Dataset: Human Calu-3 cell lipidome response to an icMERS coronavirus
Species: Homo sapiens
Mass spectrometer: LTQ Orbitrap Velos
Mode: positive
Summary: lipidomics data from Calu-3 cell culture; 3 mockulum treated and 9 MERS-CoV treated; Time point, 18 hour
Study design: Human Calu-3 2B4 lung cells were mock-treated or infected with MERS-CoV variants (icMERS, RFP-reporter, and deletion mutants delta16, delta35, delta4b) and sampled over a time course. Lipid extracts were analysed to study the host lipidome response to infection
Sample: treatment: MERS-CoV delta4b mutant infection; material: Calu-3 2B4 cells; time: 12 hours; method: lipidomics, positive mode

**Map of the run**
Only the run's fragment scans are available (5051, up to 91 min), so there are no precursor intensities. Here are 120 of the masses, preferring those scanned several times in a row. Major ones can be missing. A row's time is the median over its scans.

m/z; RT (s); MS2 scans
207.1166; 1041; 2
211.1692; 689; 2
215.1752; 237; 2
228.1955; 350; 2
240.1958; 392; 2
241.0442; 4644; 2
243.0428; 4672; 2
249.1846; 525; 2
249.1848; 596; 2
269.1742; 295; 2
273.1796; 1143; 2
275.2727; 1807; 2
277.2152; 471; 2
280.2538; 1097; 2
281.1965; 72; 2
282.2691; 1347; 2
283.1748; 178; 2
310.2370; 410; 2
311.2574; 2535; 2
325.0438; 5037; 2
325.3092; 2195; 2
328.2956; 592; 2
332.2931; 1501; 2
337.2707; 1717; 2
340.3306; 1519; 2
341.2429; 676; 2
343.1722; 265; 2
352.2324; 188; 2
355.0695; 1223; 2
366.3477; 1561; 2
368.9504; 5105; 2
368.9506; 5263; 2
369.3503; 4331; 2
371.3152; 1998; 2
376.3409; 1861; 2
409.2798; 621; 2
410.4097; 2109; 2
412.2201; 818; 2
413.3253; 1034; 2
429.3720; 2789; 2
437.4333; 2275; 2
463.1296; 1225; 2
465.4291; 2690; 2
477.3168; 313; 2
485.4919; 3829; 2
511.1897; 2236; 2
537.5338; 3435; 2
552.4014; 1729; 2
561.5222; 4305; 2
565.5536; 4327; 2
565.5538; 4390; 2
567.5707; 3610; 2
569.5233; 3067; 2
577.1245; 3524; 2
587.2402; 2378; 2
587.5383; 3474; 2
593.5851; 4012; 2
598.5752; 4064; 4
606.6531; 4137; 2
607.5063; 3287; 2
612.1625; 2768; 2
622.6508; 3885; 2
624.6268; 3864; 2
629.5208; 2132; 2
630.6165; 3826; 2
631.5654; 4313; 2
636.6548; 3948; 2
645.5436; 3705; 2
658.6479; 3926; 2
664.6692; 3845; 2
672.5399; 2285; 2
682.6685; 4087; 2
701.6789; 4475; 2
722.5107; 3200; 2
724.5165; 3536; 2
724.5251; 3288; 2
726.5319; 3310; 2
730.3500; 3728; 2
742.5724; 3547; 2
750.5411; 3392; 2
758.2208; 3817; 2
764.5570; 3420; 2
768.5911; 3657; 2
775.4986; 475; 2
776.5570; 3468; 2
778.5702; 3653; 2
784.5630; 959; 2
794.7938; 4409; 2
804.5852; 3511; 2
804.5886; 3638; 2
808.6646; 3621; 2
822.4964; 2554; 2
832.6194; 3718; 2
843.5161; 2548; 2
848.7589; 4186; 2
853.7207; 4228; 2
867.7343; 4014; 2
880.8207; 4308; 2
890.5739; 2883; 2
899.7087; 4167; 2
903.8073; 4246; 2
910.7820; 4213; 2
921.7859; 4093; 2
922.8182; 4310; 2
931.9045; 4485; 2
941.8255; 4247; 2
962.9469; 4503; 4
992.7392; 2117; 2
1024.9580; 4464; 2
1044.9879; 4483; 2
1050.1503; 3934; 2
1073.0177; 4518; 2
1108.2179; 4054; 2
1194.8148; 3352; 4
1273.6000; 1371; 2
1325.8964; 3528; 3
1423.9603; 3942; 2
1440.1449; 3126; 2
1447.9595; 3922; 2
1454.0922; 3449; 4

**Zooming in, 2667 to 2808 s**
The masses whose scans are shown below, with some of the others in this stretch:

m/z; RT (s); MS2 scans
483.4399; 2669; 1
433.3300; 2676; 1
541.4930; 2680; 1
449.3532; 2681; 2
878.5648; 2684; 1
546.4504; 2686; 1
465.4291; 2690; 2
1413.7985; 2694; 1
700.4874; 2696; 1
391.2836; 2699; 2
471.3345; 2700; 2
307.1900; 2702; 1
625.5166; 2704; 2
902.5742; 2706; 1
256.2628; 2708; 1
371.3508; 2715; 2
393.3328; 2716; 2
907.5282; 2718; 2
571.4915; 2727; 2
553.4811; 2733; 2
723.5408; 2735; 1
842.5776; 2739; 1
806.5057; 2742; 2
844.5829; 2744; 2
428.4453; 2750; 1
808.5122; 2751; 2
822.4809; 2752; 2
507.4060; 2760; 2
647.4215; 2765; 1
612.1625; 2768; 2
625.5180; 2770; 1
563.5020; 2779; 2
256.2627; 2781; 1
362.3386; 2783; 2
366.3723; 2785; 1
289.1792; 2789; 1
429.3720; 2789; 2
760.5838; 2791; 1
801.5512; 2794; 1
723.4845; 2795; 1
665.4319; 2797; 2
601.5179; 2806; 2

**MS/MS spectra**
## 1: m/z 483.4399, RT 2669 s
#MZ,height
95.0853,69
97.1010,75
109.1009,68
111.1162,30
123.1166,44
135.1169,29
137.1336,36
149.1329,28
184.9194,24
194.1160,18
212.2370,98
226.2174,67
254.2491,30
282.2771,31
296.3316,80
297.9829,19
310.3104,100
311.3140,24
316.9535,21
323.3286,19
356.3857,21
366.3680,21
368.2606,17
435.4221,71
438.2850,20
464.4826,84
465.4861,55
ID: Ion formula probably C30H59O4+. This scan alone may not settle the call.

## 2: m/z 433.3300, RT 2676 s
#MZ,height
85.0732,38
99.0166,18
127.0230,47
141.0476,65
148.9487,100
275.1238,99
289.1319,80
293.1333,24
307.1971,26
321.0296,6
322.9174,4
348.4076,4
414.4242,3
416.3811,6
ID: Ion formula probably C27H45O4+. This scan alone may not settle the call. Much of the strong signal is not assigned to this ion.

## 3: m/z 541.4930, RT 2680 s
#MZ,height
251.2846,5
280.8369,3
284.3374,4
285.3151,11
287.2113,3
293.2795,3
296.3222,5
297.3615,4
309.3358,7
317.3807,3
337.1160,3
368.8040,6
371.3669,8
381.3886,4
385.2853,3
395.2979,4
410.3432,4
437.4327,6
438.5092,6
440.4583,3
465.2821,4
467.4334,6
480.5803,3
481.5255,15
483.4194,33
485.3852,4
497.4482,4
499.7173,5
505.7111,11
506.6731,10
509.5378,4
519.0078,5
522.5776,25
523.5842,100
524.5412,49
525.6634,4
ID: Ion formula probably C32H65N2O4+. This scan alone may not settle the call.

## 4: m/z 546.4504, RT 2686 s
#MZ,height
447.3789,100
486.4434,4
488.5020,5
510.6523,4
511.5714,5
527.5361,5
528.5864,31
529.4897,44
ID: Ion formula probably C34H60NO4+. This scan alone may not settle the call.

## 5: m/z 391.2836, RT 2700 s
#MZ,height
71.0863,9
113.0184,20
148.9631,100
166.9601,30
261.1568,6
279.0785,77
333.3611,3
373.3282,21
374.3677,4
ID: Ion formula probably C24H39O4+. Much of the strong signal is not assigned to this ion.

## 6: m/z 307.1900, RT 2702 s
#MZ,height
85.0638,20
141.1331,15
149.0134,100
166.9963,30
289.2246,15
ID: The ion is C18H27O4+. This scan alone may not settle the call. Much of the strong signal is not assigned to this ion.

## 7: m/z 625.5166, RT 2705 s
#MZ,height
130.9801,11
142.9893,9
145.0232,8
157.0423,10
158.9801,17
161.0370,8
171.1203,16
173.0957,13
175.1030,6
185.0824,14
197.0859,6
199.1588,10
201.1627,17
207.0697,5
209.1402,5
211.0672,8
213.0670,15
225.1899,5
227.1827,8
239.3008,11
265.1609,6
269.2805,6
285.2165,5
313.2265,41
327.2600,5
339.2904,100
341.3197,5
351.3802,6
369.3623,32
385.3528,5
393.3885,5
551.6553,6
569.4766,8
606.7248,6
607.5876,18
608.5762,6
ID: The ion is C41H69O4+. This scan alone may not settle the call.

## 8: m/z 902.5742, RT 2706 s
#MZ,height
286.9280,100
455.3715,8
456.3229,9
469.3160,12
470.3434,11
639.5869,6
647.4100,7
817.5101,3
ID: The ion is C47H85NO13P+. This ion alone may not settle the call. Much of the strong signal is not assigned to this ion.

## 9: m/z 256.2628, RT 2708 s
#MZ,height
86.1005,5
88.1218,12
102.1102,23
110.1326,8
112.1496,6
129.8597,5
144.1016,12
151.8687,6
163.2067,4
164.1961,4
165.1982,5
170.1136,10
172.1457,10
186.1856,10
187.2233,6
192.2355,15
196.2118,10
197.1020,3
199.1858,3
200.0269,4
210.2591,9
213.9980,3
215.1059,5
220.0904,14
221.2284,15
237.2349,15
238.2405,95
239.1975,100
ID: Ion formula probably C16H34NO+. This scan alone may not settle the call. Much of the strong signal is not assigned to this ion.

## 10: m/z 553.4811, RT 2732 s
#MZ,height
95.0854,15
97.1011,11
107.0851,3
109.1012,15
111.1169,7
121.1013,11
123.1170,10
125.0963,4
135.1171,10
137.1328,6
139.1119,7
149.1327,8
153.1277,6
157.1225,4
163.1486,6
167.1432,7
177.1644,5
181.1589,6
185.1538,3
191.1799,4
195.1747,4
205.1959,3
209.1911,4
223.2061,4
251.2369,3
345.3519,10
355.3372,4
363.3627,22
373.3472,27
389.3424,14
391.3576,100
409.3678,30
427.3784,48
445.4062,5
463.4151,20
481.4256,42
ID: Ion formula probably C34H65O5+.
Peaks: m/z 95.0854 C7H11+; m/z 97.1011 C7H13+; m/z 109.1012 C8H13+; m/z 111.1169 C8H15+; m/z 121.1013 C9H13+; m/z 123.1170 C9H15+; m/z 125.0963 C8H13O+; m/z 135.1171 C10H15+; m/z 137.1328 C10H17+; m/z 139.1119 C9H15O+; m/z 149.1327 C11H17+; m/z 153.1277 C10H17O+; m/z 163.1486 C12H19+; m/z 167.1432 C11H19O+; m/z 177.1644 C13H21+; m/z 181.1589 C12H21O+; m/z 209.1911 C14H25O+; m/z 223.2061 C15H27O+; m/z 345.3519 C25H45+; m/z 363.3627 C25H47O+; m/z 391.3576 C26H47O2+; m/z 409.3678 C26H49O3+; m/z 427.3784 C26H51O4+; m/z 463.4151 C30H55O3+; m/z 481.4256 C30H57O4+

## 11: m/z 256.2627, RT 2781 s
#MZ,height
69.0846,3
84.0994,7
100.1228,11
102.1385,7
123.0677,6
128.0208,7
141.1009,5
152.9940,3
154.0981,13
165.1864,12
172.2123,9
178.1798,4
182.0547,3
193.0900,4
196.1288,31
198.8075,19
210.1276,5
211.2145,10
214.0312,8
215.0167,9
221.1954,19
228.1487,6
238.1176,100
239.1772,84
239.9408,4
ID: Ion formula probably C16H34NO+. This scan alone may not settle the call. Much of the strong signal is not assigned to this ion.

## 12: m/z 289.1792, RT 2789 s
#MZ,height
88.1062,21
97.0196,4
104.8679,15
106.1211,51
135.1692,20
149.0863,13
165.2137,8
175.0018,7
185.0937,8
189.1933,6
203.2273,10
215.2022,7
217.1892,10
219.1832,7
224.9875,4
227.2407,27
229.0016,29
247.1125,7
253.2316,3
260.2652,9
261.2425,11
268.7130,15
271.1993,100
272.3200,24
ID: The ion is C18H25O3+. This scan alone may not settle the call. Much of the strong signal is not assigned to this ion.

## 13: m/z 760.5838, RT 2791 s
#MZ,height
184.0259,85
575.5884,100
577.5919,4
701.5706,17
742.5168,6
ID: The ion is C42H83NO8P+. This scan alone may not settle the call.

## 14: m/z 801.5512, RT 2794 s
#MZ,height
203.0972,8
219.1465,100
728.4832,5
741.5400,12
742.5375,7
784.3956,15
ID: C48H73N4O6+; most likely C48H69N3O6 as [M+NH4]+. No structure assigned. Class: Benzene and substituted derivatives. This ion alone may not settle the call.
Peaks: m/z 219.1465 C8H19N4O3+

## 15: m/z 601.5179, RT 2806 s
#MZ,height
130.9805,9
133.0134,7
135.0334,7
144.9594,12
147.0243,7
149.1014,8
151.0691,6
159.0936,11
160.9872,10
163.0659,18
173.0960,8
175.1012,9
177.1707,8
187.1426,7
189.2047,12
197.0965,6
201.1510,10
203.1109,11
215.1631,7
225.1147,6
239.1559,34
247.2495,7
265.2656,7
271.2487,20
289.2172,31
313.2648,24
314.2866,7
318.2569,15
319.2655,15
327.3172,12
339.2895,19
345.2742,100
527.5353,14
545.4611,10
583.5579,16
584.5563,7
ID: Ion formula probably C39H69O4+. Much of the strong signal is not assigned to this ion.

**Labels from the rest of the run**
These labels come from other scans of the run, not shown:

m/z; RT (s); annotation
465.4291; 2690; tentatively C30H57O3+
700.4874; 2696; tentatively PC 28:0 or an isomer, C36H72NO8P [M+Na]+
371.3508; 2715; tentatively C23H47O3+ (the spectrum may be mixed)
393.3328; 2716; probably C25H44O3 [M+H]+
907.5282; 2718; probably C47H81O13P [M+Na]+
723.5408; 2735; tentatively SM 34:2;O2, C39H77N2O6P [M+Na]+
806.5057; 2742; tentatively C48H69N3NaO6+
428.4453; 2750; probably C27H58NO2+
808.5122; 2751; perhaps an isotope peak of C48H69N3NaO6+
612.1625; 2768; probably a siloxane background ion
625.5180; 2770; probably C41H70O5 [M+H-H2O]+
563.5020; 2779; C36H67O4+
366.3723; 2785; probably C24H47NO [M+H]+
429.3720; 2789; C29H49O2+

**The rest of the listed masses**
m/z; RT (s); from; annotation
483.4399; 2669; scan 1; tentatively C30H59O4+
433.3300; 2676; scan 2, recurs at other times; tentatively C27H45O4+ (the spectrum may be mixed) (perhaps background, or a peak's tail)
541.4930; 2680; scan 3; tentatively C32H65N2O4+
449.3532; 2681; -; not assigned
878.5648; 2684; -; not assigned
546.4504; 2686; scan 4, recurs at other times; tentatively C34H60NO4+ (perhaps background, or a peak's tail)
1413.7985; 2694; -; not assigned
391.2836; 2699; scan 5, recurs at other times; tentatively C24H39O4+ (the spectrum may be mixed) (perhaps background, or a peak's tail)
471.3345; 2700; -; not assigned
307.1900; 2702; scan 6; probably C18H27O4+ (the spectrum may be mixed)
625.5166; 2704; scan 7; probably C41H69O4+
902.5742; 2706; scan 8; probably C47H85NO13P+ (the spectrum may be mixed)
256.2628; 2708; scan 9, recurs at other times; tentatively C16H34NO+ (the spectrum may be mixed) (perhaps background, or a peak's tail)
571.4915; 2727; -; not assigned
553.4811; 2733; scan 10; tentatively C34H65O5+
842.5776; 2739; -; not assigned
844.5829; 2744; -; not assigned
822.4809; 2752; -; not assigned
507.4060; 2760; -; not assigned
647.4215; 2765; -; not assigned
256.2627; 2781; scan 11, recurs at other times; tentatively C16H34NO+ (the spectrum may be mixed) (perhaps background, or a peak's tail)
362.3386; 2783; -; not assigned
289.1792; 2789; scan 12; probably C18H25O3+ (the spectrum may be mixed)
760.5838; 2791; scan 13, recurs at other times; probably C42H83NO8P+ (perhaps background, or a peak's tail)
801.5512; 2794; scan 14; probably C48H69N3O6 [M+NH4]+
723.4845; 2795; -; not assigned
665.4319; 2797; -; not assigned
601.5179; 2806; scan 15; tentatively C39H69O4+ (the spectrum may be mixed)